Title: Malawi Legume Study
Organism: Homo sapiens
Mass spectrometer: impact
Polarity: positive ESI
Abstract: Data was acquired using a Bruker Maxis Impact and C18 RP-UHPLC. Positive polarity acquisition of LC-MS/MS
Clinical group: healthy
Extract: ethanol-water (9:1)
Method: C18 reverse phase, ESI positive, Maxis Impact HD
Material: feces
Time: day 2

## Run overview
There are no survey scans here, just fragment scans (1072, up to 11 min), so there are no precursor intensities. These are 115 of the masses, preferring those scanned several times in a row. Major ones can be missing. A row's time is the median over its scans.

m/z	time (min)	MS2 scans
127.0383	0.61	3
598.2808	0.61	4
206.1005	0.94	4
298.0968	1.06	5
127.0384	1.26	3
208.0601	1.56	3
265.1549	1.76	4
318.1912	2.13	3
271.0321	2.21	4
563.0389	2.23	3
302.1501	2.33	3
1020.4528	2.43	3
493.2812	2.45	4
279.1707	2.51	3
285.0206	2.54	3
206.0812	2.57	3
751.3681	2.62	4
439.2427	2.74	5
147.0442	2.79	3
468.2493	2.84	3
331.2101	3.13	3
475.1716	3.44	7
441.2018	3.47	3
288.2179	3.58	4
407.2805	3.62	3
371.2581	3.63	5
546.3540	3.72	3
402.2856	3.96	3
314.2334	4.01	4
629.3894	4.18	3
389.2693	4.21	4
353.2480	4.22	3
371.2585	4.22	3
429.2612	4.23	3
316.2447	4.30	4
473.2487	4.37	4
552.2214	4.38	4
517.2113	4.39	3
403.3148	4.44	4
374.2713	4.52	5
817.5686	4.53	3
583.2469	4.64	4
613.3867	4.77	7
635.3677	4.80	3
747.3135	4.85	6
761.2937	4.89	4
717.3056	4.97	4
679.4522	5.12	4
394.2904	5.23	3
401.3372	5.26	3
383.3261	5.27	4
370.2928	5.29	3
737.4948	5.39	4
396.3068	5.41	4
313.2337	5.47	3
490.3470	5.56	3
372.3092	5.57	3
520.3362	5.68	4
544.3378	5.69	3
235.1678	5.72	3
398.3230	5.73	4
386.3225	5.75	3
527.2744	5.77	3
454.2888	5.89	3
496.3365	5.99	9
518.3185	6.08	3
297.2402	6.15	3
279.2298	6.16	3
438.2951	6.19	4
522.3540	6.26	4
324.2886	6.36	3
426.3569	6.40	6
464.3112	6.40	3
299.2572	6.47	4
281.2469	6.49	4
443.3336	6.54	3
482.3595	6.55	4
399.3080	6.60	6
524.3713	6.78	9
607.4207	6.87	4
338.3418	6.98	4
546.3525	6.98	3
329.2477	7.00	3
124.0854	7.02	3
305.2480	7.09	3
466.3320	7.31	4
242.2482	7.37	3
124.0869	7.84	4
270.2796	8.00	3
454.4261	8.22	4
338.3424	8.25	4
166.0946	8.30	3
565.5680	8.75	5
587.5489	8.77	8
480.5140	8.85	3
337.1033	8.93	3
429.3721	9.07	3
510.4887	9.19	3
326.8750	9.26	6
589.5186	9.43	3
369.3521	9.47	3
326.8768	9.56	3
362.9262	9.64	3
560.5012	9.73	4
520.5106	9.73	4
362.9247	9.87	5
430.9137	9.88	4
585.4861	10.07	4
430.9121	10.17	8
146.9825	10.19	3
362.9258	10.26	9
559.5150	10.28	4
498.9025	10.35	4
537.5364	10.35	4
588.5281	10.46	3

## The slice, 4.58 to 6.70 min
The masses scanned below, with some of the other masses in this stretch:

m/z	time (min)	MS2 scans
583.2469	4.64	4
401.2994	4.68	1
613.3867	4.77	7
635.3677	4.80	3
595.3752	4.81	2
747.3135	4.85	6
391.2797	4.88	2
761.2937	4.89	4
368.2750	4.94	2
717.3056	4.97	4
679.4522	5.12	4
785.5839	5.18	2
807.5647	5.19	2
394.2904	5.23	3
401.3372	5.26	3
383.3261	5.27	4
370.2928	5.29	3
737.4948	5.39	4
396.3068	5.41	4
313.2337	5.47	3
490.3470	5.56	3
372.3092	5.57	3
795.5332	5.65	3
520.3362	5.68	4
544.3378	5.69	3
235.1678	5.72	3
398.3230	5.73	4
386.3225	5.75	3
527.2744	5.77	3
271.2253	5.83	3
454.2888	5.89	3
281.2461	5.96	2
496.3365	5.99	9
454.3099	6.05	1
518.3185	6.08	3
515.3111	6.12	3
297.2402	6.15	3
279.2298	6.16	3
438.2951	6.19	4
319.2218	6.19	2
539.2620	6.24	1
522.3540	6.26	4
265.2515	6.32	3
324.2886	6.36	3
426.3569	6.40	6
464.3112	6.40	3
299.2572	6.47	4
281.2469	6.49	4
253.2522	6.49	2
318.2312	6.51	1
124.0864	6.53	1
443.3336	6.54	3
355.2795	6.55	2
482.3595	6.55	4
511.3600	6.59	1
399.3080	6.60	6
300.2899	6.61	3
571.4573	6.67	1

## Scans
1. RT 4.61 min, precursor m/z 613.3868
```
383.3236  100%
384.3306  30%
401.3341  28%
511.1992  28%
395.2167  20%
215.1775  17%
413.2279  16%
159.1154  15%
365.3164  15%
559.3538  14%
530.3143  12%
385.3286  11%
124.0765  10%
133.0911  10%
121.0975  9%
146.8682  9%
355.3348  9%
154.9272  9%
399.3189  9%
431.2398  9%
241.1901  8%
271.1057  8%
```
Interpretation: Precursor loses 3 H2O to 559.3538. Low-mass fragments fit 124.0765 C7H10NO+. No formula scored well. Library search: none.

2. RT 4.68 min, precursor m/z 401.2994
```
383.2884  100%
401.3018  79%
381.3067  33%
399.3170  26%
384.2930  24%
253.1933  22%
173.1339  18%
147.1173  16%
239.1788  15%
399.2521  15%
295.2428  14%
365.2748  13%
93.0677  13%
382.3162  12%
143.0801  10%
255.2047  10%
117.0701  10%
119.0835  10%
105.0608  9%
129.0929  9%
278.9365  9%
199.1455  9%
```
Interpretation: Precursor loses H2O to 383.2884. Low-mass fragments fit 147.1173 C11H15+, 117.0701 C9H9+. No formula scored well. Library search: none.

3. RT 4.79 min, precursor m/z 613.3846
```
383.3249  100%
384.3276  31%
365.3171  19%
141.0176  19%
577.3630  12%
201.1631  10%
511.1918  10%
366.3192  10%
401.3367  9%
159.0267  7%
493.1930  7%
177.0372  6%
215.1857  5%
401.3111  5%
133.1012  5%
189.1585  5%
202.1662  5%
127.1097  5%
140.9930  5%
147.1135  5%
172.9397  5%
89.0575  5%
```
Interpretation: Precursor loses 2 H2O to 577.3630. Low-mass fragments fit 133.1012 C10H13+. No formula scored well. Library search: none.

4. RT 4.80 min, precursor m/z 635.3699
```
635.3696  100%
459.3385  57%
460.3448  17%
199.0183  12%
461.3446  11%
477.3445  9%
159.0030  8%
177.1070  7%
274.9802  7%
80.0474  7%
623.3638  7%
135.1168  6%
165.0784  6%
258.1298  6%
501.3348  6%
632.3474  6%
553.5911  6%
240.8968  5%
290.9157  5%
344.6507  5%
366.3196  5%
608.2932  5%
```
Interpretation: Precursor loses C6H8O6 to 459.3385. Low-mass fragments fit 135.1168 C10H15+. No formula scored well. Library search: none.

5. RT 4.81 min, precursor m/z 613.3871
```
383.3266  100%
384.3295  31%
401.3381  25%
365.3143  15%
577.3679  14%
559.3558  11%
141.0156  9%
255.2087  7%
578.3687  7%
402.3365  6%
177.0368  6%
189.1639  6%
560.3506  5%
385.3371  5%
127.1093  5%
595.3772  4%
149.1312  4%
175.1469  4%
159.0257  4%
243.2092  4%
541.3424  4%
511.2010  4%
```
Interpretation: Precursor loses 2 H2O to 577.3679, 3 H2O to 559.3558. No formula scored well. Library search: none.

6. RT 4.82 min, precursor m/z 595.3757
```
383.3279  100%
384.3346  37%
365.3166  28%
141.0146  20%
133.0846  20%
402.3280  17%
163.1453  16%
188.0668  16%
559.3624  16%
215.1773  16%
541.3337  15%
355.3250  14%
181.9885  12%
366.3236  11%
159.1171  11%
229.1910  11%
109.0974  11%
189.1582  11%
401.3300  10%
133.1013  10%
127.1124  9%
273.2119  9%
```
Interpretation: Low-mass fragments fit 159.1171 C12H15+, 133.1013 C10H13+. No formula scored well. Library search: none.

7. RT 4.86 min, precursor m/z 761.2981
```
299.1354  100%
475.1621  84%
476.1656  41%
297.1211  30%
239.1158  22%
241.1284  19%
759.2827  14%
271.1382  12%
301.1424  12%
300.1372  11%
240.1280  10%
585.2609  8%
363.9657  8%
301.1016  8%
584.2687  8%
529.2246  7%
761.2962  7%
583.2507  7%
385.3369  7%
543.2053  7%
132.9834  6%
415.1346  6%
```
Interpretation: Ion formula probably C39H45N4O12+. This scan alone may not settle the call.
Peaks: m/z 761.2962 C39H45N4O12+ precursor; m/z 585.2609 C34H37N2O7+
Candidates for C39H44N4O12 [M+H]+, with the chance of each: Bilirubin glucuronide, C=CC1=C(C)C(=Cc2[nH]c(Cc3[nH]c(C=C4NC(=O)C(C)=C4C=C)c(C)c3CCC(=O)O)c(CCC(=O)OC3OC(C(=O)O)C(O)C(O)C3O)c2C)NC1=O, p=14%; mono(glucosyluronic acid)bilirubin, C=CC1=C(C)C(=Cc2[nH]c(Cc3[nH]c(C=C4NC(=O)C(C)=C4C=C)c(C)c3CCC(=O)OC3OC(C(=O)O)C(O)C(O)C3O)c(CCC(=O)O)c2C)NC1=O, p=9%; C=CC1=C(C)C(=Cc2[nH]c(Cc3[nH]c(C=C4NC(=O)C(C)=C4C=C)c(C)c3CCC(=O)O)c(CCC(=O)OC3C(O)OC(C(=O)O)C(O)C3O)c2C)NC1=O, p=4%; C=CC1=C(C)C(=CC2=NC(Cc3[nH]c(C=C4NC(=O)C(C)=C4C=C)c(C)c3CCC(=O)OC3OC(C(=O)O)C(O)C(O)C3O)C(CCC(=O)O)=C2C)NC1=O, p=3%; other, p=70%

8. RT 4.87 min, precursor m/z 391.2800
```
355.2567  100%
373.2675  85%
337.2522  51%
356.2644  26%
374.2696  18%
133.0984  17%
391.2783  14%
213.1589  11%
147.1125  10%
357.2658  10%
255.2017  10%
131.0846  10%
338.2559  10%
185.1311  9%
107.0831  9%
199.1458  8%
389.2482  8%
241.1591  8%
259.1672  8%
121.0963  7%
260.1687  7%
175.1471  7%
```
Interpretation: Precursor loses H2O to 373.2675, 2 H2O to 355.2567. Low-mass fragments fit 147.1125 C6H15N2O2+, 121.0963 C4H13N2O2+. No formula scored well. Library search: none.

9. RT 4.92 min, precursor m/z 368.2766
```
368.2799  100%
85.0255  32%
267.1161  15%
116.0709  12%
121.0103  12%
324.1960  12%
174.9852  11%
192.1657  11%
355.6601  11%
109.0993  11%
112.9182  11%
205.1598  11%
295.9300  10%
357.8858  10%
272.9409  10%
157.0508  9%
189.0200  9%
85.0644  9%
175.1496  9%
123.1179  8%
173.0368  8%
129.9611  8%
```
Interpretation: Ion formula probably C21H38NO4+. This scan alone may not settle the call.

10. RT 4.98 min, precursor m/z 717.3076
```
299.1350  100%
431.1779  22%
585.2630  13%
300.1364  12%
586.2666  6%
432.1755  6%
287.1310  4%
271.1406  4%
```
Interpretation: Ion formula probably C38H45N4O10+. This scan alone may not settle the call.
Peaks: m/z 432.1755 C21H26N3O7+
Candidates for C38H44N4O10 [M+H]+, with the chance of each: C=CC1=C(C)C(=Cc2[nH]c(Cc3[nH]c(C=C4NC(=O)C(C)=C4C=C)c(C)c3CCC(=O)O)c(CCC(=O)OC3OCC(O)C(O)C3O)c2C)NC1=O, p=25%; other, p=75%

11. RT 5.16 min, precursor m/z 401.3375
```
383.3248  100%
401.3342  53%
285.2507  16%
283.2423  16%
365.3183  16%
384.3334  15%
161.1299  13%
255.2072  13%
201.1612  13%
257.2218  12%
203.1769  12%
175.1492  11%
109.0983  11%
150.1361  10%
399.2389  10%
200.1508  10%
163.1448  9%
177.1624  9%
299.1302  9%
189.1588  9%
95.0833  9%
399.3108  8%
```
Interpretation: Ion formula probably C22H45N2O4+.
Peaks: m/z 401.3342 C22H45N2O4+ precursor; m/z 383.3248 C22H43N2O3+ (loss of H2O); m/z 365.3183 C22H41N2O2+ (loss of 2 H2O); m/z 283.2423 C21H31+; m/z 257.2218 C14H29N2O2+; m/z 255.2072 C14H27N2O2+; m/z 203.1769 C10H23N2O2+; m/z 201.1612 C10H21N2O2+; m/z 189.1588 C9H21N2O2+; m/z 175.1492 C13H19+; m/z 163.1448 C7H19N2O2+

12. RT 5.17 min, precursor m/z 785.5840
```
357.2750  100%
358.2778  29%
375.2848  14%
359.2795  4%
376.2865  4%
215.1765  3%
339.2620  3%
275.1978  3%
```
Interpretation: Ion formula probably C48H79O8+. The selected precursor is its M+2 isotope peak.

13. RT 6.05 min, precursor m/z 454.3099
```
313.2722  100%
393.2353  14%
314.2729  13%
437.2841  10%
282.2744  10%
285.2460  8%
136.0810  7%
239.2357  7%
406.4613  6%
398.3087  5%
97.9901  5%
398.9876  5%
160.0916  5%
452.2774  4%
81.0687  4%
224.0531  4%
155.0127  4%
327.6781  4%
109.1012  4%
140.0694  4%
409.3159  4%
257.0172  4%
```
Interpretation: Precursor loses NH3 to 437.2841. Formula candidates: C24H44N3O3S+, score 0.33. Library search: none.

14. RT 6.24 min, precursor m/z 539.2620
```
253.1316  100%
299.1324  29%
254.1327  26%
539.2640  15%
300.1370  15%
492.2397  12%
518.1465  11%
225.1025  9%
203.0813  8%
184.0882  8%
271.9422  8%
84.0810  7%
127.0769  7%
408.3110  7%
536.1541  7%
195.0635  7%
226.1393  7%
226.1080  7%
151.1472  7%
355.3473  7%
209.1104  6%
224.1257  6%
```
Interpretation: Low-mass fragments fit 84.0810 C5H10N+. No formula scored well. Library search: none.

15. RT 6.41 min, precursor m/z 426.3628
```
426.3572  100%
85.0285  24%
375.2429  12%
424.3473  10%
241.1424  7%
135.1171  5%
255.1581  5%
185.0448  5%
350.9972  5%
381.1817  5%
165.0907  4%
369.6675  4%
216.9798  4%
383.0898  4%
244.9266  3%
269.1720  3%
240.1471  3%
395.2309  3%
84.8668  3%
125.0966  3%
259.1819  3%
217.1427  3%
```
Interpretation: Low-mass fragments fit 135.1171 C10H15+, 85.0285 C4H5O2+. No formula scored well. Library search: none.

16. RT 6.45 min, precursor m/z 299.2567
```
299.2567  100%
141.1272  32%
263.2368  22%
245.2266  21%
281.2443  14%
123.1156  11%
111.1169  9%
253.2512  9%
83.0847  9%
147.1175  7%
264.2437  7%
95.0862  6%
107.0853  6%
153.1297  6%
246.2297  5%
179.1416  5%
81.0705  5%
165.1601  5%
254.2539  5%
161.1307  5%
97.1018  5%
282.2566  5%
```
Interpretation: C18H35O3+; most likely C18H34O3 as [M+H]+. No structure assigned.
Peaks: m/z 299.2567 C18H35O3+ precursor; m/z 263.2368 C18H31O+ (loss of 2 H2O); m/z 253.2512 C17H33O+ (loss of CH2O2); m/z 245.2266 C18H29+ (loss of 3 H2O); m/z 147.1175 C11H15+; m/z 141.1272 C9H17O+; m/z 111.1169 C8H15+; m/z 107.0853 C8H11+; m/z 97.1018 C7H13+; m/z 95.0862 C7H11+; m/z 83.0847 C6H11+; m/z 81.0705 C6H9+
Candidates for C18H34O3 [M+H]+, with the chance of each: 10-Oxooctadecanoic acid, CCCCCCCCC(=O)CCCCCCCCC(=O)O, p=26%; FA 18:1+1O, CCCCCCCCC1OC1CCCCCCCC(=O)O, p=5%; other, p=69%

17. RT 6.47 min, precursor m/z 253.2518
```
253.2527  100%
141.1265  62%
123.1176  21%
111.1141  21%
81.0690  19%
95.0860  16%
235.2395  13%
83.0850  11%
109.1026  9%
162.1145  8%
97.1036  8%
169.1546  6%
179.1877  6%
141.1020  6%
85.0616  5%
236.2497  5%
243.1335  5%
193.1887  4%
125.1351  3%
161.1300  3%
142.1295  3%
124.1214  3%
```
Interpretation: C17H33O+; most likely C17H32O as [M+H]+. No structure assigned.
Peaks: m/z 253.2527 C17H33O+ precursor; m/z 141.1265 C9H17O+; m/z 123.1176 C9H15+; m/z 95.0860 C7H11+; m/z 83.0850 C6H11+; m/z 81.0690 C6H9+
Candidates for C17H32O [M+H]+, with the chance of each: 4-(4-pentylcyclohexyl)cyclohexan-1-ol, CCCCCC1CCC(C2CCC(O)CC2)CC1, p=6%; 2,5-dimethylpentadec-5-en-3-one, CCCCCCCCCC=C(C)CC(=O)C(C)C, p=4%; CCCCCC=CCC(=O)CCCCCCCC (in silico), p=4%; other, p=86%

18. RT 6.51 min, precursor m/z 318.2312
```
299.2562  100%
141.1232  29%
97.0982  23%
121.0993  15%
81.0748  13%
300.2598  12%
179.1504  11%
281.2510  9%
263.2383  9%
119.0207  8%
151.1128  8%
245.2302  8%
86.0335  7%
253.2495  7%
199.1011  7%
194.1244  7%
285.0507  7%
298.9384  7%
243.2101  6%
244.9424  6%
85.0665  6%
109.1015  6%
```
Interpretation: Low-mass fragments fit 109.1015 C8H13+. No formula scored well. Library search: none.

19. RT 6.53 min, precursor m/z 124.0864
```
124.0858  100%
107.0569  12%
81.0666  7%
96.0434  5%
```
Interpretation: Ion formula probably C6H10N3+.

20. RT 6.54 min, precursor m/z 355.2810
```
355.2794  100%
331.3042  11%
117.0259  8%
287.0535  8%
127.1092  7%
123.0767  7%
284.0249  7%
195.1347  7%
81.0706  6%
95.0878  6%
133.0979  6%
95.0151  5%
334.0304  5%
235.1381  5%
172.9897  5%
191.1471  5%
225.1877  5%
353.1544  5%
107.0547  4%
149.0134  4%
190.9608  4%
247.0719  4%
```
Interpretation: Ion formula probably C19H40NaO4+. This ion alone may not settle the call.

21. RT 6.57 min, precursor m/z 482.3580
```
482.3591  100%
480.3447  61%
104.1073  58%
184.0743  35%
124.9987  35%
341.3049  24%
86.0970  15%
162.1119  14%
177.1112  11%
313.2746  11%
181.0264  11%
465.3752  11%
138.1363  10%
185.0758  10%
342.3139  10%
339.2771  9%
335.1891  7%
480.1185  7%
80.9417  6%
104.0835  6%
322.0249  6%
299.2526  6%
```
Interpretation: The ion is C24H53NO6P+. Class: Glycerophospholipids. This scan alone may not settle the call.
Peaks: m/z 482.3591 C24H53NO6P+ precursor; m/z 341.3049 C21H41O3+; m/z 313.2746 C19H37O3+; m/z 181.0264 C5H10O5P+; m/z 162.1119 C7H16NO3+; m/z 124.9987 C2H6O4P+; m/z 104.1073 C5H14NO+; m/z 86.0970 C5H12N+

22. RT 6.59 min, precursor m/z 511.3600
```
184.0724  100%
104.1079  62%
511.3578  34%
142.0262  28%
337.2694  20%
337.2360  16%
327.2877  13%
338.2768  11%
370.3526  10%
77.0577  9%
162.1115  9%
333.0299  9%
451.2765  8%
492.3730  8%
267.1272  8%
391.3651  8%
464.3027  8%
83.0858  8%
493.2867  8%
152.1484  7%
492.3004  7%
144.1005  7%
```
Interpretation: Low-mass fragments fit 104.1079 C5H14NO+, 83.0858 C6H11+. No formula scored well. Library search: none.

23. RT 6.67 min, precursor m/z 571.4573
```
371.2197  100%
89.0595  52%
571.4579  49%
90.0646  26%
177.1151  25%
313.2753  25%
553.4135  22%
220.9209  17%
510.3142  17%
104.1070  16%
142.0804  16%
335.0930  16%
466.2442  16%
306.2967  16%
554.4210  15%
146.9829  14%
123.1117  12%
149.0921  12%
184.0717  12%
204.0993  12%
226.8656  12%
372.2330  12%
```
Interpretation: Low-mass fragments fit 104.1070 C5H14NO+, 89.0595 C4H9O2+. No formula scored well. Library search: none.

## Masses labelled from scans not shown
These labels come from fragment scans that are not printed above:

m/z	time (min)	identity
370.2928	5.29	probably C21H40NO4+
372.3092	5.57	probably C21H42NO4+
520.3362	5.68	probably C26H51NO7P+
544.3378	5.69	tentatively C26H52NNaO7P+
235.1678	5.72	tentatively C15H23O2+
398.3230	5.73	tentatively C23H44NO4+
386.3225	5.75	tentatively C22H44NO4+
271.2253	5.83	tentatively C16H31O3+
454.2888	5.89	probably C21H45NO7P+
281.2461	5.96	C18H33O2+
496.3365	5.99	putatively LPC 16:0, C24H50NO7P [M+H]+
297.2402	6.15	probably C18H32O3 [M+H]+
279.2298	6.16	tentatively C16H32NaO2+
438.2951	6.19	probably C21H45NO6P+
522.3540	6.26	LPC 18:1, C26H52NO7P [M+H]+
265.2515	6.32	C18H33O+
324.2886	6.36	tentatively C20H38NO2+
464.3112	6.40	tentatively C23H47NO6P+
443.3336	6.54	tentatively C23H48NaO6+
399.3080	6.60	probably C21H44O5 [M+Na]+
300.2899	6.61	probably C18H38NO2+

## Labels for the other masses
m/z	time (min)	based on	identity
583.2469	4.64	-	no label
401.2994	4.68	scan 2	no label
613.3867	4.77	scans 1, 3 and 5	no label
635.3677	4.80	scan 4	no label
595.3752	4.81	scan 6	no label
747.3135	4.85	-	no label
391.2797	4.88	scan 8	no label
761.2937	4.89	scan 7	tentatively C39H45N4O12+
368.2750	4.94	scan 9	tentatively C21H38NO4+
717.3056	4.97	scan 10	tentatively C38H45N4O10+
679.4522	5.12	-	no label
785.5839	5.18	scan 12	perhaps an isotope peak of C48H79O8+
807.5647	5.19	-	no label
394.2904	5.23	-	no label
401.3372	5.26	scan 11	tentatively C22H45N2O4+
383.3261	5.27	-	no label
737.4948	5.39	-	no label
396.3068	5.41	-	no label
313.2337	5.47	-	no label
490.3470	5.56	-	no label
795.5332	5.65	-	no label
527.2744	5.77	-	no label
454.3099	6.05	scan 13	no label
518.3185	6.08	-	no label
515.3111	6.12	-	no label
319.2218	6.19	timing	probably [M+Na]+ of the molecule that gives 297.2402 (C18H32O3)
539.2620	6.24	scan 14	no label
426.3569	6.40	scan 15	no label
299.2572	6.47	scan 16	probably C18H34O3 [M+H]+
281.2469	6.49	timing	probably [M+H-H2O]+ of the molecule that gives 299.2572 (C18H34O3)
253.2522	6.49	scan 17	probably C17H32O [M+H]+
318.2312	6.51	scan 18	no label
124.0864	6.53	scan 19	tentatively C6H10N3+
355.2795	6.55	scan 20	tentatively C19H40NaO4+
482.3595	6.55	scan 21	probably C24H53NO6P+
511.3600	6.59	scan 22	no label
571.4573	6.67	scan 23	no label

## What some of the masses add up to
- At 6.15 min, 2 masses probably come from one molecule, C18H32O3: 297.2402 [M+H]+ and 319.2218 [M+Na]+.
- At 6.47 min, 2 masses probably come from one molecule, C18H34O3: 299.2572 [M+H]+ and 281.2469 [M+H-H2O]+.